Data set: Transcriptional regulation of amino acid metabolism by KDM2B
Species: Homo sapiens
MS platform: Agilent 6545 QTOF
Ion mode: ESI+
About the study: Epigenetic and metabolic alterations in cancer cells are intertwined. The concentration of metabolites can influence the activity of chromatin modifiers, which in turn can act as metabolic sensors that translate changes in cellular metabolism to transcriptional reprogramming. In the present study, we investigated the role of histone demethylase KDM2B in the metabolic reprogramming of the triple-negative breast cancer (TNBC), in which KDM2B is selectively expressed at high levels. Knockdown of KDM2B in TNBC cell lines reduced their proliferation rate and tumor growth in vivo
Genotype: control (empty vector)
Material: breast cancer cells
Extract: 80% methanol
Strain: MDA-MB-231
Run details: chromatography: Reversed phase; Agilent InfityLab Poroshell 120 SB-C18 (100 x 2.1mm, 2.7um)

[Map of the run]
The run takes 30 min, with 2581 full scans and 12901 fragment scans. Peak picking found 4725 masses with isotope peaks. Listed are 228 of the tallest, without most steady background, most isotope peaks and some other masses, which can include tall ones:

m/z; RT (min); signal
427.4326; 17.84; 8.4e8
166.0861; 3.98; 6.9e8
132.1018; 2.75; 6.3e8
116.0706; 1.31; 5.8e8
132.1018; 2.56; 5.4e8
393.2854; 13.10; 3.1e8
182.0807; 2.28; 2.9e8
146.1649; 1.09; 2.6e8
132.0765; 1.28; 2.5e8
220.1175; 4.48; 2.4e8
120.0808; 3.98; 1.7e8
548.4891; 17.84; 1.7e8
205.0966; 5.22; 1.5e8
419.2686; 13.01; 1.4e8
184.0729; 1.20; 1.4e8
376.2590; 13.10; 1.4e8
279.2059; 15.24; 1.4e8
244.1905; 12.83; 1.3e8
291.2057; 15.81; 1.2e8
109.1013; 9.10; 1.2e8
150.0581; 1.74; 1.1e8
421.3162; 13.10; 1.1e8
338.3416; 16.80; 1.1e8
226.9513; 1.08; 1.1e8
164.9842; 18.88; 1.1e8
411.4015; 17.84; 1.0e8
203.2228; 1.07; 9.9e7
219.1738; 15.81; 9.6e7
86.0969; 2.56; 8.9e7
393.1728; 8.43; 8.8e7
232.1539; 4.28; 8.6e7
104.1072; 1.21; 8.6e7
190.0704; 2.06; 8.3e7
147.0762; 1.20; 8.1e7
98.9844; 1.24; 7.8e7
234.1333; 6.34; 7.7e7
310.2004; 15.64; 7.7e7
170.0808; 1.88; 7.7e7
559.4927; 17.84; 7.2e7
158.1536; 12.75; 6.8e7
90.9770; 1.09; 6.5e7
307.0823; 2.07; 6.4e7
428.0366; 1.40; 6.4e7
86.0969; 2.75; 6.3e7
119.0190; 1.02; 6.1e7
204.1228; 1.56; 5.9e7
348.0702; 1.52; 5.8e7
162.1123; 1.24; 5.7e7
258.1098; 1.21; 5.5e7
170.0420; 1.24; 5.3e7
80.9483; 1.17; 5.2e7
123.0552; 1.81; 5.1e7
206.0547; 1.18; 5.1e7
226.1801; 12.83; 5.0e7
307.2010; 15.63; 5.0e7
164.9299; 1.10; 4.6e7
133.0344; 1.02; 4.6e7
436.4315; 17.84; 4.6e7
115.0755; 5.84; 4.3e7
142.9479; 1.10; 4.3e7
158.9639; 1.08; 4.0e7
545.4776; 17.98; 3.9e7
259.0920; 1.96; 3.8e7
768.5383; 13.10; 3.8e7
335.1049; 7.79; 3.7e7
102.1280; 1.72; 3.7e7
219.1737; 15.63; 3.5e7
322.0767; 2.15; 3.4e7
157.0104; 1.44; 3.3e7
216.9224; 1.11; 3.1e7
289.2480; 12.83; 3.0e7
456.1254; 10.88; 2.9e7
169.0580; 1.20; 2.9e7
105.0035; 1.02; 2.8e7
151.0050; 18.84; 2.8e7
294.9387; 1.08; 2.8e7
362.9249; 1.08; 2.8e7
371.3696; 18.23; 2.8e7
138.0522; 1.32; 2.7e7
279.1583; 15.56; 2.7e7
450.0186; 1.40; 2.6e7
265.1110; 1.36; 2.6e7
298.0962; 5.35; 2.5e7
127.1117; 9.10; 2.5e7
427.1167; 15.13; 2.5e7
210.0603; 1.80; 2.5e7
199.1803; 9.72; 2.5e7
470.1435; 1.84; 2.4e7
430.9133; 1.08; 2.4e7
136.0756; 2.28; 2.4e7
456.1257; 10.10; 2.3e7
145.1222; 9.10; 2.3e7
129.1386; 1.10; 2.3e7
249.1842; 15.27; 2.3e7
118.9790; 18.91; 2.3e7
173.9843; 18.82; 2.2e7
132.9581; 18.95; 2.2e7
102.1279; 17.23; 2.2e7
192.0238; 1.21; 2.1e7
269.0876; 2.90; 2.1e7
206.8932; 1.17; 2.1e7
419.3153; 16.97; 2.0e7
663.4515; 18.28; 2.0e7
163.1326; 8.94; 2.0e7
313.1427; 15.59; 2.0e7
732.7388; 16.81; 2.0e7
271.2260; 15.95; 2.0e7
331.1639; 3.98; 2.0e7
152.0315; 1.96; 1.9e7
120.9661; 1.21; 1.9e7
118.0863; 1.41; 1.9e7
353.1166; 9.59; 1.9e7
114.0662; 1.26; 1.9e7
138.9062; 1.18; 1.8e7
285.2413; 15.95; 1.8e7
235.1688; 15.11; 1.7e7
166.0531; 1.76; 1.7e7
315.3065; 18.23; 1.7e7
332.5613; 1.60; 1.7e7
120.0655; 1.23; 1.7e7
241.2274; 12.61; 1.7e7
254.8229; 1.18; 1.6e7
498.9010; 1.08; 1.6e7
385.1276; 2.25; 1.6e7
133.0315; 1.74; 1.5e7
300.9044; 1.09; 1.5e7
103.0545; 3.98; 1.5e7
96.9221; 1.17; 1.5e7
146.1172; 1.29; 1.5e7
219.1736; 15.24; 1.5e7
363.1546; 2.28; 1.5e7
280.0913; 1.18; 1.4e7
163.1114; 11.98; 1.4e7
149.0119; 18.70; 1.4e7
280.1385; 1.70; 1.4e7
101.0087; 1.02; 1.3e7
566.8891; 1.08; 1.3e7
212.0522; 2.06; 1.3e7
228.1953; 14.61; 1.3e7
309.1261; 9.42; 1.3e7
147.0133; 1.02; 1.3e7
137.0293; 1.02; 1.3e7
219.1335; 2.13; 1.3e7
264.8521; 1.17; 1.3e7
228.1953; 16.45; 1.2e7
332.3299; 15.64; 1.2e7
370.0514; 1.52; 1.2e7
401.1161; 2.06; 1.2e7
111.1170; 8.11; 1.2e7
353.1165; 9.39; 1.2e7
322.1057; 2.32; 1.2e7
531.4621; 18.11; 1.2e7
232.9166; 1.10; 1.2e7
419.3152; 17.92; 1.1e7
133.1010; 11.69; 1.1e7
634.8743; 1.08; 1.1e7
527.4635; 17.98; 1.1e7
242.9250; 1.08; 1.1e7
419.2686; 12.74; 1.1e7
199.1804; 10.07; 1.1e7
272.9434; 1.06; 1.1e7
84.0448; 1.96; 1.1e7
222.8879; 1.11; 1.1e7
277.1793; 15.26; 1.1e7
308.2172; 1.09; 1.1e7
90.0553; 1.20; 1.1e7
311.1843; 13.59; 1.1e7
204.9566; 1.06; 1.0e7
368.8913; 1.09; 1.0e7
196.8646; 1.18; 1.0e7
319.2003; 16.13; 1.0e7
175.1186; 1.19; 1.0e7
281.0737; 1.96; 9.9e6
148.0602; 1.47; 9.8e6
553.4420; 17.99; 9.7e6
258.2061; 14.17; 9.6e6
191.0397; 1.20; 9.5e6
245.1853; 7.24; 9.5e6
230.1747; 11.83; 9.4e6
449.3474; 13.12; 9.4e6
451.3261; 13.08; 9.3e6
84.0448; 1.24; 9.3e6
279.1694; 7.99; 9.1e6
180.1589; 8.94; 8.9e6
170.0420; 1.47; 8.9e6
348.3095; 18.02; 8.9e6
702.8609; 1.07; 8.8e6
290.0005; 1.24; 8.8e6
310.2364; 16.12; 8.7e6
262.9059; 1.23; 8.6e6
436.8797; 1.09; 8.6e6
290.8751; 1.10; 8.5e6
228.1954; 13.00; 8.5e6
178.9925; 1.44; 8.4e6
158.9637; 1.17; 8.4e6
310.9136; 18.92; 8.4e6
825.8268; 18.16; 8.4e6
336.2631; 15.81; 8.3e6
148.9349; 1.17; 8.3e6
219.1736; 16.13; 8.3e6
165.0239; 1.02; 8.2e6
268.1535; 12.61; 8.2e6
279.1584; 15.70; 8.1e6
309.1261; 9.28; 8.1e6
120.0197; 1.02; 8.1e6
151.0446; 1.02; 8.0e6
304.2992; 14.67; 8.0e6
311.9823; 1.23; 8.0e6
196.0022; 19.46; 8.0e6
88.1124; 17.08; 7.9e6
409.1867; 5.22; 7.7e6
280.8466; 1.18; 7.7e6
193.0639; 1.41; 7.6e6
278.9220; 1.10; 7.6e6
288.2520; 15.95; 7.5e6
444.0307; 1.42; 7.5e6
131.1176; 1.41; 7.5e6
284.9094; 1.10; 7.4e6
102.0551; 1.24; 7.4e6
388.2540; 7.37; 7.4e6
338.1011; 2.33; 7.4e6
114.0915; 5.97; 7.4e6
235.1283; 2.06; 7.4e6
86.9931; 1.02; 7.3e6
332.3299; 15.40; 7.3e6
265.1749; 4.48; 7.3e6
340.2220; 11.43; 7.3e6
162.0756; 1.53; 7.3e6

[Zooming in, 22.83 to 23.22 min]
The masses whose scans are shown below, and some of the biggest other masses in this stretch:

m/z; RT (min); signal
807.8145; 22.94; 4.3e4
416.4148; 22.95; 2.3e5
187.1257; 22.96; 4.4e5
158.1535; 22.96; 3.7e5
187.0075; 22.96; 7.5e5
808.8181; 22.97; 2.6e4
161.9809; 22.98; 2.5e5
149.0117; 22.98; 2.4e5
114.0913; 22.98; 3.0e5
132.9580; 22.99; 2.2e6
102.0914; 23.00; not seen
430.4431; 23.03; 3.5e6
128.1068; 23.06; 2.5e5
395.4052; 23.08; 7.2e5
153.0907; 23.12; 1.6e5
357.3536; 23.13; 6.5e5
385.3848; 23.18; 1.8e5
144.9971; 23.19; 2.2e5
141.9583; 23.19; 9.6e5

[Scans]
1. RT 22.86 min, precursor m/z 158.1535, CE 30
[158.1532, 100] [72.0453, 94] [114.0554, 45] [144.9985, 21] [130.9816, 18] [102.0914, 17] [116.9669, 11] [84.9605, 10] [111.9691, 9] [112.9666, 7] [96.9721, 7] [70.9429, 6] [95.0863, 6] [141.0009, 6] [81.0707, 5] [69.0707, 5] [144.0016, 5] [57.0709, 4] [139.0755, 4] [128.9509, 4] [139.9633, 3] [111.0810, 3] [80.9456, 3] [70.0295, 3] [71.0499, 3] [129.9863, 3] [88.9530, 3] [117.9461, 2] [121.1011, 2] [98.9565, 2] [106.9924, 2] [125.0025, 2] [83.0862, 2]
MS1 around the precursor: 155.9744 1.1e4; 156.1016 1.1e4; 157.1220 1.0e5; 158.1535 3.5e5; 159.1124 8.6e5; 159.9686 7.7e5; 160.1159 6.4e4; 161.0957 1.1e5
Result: Ion C9H20NO+, likely [M+H]+ of C9H19NO; structure open. (p = 0.88).
Fragment ions: 57.0709: C4H9+ (loss of C5H11NO); 69.0707: C5H9+ (loss of C4H11NO); 72.0453: C3H6NO+ (loss of C6H14); 81.0707: C6H9+; 95.0863: C7H11+; 102.0914: C5H12NO+ (loss of C4H8); 158.1532: C9H20NO+ precursor

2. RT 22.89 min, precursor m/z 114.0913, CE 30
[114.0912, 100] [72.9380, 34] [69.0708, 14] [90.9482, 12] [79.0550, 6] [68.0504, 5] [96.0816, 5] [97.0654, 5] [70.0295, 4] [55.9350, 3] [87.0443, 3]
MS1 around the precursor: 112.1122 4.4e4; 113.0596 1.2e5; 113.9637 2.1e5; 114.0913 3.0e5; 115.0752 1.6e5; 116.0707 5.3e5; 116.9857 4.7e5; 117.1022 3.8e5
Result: Ion C6H12NO+, likely [M+H]+ of C6H11NO; structure open.

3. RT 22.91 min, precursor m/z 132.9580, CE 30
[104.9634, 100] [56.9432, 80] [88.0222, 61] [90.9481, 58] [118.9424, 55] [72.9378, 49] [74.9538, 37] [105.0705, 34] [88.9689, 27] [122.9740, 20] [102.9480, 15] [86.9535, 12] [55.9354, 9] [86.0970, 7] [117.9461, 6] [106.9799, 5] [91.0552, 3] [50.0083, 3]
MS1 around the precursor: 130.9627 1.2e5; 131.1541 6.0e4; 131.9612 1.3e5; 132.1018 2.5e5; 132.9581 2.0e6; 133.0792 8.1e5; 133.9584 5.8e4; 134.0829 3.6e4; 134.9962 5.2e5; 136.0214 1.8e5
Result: Reads as inorganic or metal-containing ion. (p = 0.80)

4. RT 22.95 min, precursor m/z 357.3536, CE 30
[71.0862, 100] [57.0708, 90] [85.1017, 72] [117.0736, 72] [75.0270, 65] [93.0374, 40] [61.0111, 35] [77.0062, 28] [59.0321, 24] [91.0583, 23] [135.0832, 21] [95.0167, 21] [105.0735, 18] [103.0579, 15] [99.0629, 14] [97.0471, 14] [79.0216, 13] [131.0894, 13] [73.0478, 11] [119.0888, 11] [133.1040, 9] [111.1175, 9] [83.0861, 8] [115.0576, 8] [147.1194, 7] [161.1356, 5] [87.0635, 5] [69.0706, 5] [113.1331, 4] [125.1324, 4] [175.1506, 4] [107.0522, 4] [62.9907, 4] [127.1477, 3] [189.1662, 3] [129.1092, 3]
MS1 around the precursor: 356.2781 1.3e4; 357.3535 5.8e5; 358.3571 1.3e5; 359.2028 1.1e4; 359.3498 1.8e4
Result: By mass alone: 111.1175 C8H15+, 85.1017 C6H13+, 83.0861 C6H11+, 71.0862 C5H11+. No confident formula. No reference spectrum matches.

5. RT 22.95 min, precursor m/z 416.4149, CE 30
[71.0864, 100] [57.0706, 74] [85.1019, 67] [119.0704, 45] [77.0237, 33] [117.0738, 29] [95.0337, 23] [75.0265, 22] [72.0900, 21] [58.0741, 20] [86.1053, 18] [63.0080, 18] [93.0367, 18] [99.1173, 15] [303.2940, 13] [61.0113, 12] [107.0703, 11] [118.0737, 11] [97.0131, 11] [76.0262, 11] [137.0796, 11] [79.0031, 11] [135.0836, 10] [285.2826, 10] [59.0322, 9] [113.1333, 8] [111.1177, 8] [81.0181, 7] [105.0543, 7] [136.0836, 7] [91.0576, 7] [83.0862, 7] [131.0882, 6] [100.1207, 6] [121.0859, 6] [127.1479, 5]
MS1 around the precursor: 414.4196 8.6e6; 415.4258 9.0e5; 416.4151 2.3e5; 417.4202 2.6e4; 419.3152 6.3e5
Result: By mass alone: 121.0859 C5H13O3+, 119.0704 C5H11O3+, 113.1333 C8H17+, 111.1177 C8H15+, 107.0703 C4H11O3+, 99.1173 C7H15+, 85.1019 C6H13+, 83.0862 C6H11+, 77.0237 C2H5O3+, 71.0864 C5H11+, 57.0706 C4H9+. No confident formula. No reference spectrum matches.

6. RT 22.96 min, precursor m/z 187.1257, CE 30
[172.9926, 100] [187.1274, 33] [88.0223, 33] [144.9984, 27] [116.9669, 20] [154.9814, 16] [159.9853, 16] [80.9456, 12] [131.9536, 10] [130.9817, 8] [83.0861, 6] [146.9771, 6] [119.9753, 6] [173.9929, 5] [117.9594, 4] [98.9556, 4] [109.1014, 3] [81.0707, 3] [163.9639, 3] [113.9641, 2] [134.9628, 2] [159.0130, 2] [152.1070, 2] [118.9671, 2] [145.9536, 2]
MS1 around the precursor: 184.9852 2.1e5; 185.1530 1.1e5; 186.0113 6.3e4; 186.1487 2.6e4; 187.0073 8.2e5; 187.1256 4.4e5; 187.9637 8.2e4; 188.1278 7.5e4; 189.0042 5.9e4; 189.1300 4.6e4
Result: Ion C9H19N2S+, likely [M+H]+ of C9H18N2S; structure open. Some main peaks are unassigned, so the spectrum may be mixed. The spectrum may be mixed.

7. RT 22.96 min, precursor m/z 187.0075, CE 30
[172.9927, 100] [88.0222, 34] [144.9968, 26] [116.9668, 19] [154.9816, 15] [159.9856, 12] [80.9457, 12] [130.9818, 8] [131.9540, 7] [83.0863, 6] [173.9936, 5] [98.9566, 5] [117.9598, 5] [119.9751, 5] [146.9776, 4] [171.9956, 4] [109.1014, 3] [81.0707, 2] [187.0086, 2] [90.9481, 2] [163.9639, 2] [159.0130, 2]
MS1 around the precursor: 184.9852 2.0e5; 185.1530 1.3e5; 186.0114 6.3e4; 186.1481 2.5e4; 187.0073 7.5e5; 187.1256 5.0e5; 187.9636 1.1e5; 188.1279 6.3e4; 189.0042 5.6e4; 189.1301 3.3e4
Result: Mass differences fit CH4O to 154.9816, C2H2O to 144.9968. No confident formula. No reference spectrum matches.

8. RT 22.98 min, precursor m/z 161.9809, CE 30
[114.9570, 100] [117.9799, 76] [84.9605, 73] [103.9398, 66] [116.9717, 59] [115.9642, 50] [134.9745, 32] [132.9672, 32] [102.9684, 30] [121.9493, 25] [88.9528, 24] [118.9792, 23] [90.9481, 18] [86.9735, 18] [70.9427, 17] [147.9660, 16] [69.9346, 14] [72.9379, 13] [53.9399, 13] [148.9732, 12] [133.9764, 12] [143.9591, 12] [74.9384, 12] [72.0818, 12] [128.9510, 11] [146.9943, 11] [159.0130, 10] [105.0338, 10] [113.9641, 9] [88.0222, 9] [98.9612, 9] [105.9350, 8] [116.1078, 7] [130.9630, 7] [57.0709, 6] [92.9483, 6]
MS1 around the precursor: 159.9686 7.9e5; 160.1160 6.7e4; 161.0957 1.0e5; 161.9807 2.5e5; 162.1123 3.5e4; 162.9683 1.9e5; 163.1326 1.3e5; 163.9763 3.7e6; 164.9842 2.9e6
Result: Reads as inorganic or metal-containing ion. (p = 0.80)

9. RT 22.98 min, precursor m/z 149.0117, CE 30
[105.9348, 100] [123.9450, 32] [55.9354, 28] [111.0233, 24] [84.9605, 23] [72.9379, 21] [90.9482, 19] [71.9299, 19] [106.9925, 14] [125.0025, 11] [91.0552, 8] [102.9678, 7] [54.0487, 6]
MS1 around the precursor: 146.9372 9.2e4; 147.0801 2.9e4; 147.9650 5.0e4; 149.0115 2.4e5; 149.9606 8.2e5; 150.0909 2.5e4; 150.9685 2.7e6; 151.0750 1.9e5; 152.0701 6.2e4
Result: Reads as inorganic or metal-containing ion. (p = 0.80)

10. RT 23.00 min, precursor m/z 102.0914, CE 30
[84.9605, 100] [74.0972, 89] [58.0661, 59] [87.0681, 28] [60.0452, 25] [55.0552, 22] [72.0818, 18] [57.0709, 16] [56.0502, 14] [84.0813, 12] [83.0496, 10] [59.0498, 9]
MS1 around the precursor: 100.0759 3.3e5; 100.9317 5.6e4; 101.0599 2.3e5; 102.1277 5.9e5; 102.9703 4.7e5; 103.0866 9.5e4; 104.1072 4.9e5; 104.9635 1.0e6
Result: Ion formula probably C5H12NO+. (p = 0.84).
Fragment ions: 55.0552: C4H7+ (loss of CH5NO); 56.0502: C3H6N+ (loss of C2H6O); 57.0709: C4H9+ (loss of CH3NO); 58.0661: C3H8N+ (loss of C2H4O); 59.0498: C3H7O+ (loss of C2H5N); 60.0452: C2H6NO+ (loss of C3H6); 72.0818: C4H10N+ (loss of CH2O); 74.0972: C4H12N+ (loss of CO); 84.0813: C5H10N+ (loss of H2O)

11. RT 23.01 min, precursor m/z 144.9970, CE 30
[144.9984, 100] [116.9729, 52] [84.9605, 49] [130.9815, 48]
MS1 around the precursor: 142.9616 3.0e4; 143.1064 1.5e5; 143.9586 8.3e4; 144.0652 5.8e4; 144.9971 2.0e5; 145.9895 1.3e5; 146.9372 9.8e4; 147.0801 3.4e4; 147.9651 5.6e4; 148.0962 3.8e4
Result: Reads as inorganic or metal-containing ion. This scan alone may not settle the call. (p = 0.78)

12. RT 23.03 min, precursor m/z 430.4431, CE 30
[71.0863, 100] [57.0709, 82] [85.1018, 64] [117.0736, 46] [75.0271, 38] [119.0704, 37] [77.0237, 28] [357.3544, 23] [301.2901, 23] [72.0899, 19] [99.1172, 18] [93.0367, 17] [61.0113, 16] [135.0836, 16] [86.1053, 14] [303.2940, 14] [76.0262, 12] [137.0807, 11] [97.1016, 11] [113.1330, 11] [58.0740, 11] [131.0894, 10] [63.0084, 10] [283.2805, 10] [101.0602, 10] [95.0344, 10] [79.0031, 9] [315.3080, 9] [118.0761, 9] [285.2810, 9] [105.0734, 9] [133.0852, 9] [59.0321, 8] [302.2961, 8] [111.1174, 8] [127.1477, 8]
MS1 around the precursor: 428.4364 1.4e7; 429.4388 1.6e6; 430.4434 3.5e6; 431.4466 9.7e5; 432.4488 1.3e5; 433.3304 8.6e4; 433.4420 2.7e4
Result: By mass alone: 119.0704 C5H11O3+, 113.1330 C8H17+, 111.1174 C8H15+, 101.0602 C5H9O2+, 99.1172 C7H15+, 97.1016 C7H13+, 85.1018 C6H13+, 77.0237 C2H5O3+, 71.0863 C5H11+. No confident formula. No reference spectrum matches.

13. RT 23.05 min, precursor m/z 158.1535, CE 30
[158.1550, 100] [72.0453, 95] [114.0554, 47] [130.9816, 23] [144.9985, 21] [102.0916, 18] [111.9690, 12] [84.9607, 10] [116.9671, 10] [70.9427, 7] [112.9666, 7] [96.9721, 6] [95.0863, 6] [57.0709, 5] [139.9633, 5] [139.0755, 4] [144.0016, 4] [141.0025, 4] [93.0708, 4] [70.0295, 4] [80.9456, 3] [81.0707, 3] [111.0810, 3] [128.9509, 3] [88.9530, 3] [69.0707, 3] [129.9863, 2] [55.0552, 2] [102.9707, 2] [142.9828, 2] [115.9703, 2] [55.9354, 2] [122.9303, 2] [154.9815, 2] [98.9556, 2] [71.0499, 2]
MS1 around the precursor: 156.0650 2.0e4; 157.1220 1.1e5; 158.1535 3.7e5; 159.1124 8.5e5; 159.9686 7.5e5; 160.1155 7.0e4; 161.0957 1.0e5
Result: Ion C9H20NO+, likely [M+H]+ of C9H19NO; structure open.

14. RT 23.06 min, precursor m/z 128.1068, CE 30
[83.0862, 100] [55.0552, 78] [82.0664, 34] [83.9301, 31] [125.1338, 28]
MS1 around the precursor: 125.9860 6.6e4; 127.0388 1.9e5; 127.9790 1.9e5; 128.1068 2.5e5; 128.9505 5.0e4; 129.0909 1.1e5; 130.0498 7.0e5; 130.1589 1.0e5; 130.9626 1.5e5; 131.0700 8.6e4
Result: Ion C7H14NO+, likely [M+H]+ of C7H13NO; structure open. (p = 0.78).
Fragment ions: 55.0552: C4H7+ (loss of C3H7NO); 82.0664: C5H8N+ (loss of C2H6O); 83.0862: C6H11+ (loss of CH3NO)
Ranked candidates for C7H13NO [M+H]+: N-Cyclohexylformamide, O=CNC1CCCCC1 0.48; Cyclohexanecarboxamide, NC(=O)C1CCCCC1 0.06; not listed 0.46

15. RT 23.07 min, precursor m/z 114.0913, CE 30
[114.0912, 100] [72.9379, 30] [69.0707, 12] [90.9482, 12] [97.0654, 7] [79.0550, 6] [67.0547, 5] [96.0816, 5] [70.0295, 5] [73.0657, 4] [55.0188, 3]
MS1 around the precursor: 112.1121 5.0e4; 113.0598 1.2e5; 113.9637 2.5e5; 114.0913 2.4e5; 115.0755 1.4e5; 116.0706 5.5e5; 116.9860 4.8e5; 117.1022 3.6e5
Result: Composition C6H12NO+; not identified further. (p = 1.00) The spectrum may be mixed.
Fragment ions: 55.0188: C3H3O+ (loss of C3H9N); 67.0547: C5H7+ (loss of CH5NO); 69.0707: C5H9+ (loss of CH3NO); 70.0295: C3H4NO+ (loss of C3H8); 73.0657: C4H9O+ (loss of C2H3N); 79.0550: C6H7+ (loss of H2O + NH3); 96.0816: C6H10N+ (loss of H2O); 97.0654: C6H9O+ (loss of NH3); 114.0912: C6H12NO+ precursor

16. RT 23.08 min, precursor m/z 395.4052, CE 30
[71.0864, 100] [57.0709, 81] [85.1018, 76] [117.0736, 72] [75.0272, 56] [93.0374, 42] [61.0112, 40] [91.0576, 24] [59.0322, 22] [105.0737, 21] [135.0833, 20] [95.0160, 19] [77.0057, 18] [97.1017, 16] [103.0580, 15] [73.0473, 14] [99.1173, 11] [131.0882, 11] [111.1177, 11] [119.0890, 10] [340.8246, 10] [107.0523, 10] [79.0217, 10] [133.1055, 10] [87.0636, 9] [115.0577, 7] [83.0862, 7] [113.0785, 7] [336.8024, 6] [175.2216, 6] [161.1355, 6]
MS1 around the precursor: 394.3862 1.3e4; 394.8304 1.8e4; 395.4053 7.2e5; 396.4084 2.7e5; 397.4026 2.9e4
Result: By mass alone: 111.1177 C8H15+, 99.1173 C7H15+, 97.1017 C7H13+, 85.1018 C6H13+, 83.0862 C6H11+, 71.0864 C5H11+. No confident formula. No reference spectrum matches.

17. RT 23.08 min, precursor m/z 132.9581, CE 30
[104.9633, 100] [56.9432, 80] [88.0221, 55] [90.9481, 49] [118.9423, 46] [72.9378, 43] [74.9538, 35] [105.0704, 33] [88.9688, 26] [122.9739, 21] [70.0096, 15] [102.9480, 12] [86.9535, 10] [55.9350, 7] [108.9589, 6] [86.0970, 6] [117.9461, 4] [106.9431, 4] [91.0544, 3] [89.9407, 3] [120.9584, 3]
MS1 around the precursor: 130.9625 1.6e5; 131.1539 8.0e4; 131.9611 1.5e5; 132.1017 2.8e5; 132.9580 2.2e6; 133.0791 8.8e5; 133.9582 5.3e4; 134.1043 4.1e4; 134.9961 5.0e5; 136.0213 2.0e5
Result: Reads as inorganic or metal-containing ion. (p = 0.80)

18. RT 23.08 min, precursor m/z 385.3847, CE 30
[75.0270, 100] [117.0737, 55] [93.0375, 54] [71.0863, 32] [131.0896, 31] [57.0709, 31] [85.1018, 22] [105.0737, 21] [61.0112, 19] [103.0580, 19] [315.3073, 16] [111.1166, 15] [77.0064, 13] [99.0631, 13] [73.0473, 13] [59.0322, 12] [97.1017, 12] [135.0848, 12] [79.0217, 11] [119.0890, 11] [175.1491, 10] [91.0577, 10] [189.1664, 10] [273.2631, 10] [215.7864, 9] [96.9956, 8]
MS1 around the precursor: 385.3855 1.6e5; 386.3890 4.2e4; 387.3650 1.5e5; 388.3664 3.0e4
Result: By mass alone: 97.1017 C7H13+, 85.1018 C6H13+, 71.0863 C5H11+. No confident formula. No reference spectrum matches.

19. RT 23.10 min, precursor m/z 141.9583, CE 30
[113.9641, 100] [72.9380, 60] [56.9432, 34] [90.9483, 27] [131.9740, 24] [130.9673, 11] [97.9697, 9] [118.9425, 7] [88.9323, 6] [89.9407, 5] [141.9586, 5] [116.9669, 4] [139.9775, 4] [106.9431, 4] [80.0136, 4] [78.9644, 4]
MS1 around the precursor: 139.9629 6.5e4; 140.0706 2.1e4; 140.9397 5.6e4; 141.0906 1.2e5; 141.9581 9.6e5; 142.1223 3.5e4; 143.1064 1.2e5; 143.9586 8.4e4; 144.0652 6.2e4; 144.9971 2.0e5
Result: Reads as inorganic or metal-containing ion. (p = 0.80)

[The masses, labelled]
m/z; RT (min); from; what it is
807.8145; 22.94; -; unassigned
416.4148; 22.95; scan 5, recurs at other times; unassigned (perhaps background, or a peak's tail)
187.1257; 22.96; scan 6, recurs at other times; probably C9H18N2S [M+H]+ (the spectrum may be mixed) (perhaps background, or a peak's tail)
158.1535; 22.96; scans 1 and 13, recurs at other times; probably C9H19NO [M+H]+ (perhaps background, or a peak's tail)
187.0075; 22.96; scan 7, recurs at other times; unassigned (perhaps background, or a peak's tail)
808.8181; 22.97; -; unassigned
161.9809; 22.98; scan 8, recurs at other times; probably an inorganic or metal-containing ion (perhaps background, or a peak's tail)
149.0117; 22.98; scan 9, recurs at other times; probably an inorganic or metal-containing ion (perhaps background, or a peak's tail)
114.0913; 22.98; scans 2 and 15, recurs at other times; probably C6H11NO [M+H]+ (perhaps background, or a peak's tail)
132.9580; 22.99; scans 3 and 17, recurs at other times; probably an inorganic or metal-containing ion (perhaps background, or a peak's tail)
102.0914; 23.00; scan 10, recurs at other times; tentatively C5H12NO+ (not in the survey scan, so doubtful) (perhaps background, or a peak's tail)
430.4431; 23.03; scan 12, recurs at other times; unassigned (perhaps background, or a peak's tail)
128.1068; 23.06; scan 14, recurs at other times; probably C7H13NO [M+H]+ (perhaps background, or a peak's tail)
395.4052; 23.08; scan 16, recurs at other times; unassigned (perhaps background, or a peak's tail)
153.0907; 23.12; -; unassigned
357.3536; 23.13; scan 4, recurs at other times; unassigned (perhaps background, or a peak's tail)
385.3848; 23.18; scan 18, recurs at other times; unassigned (perhaps background, or a peak's tail)
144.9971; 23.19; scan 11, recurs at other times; probably an inorganic or metal-containing ion (perhaps background, or a peak's tail)
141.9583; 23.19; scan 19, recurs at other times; probably an inorganic or metal-containing ion (perhaps background, or a peak's tail)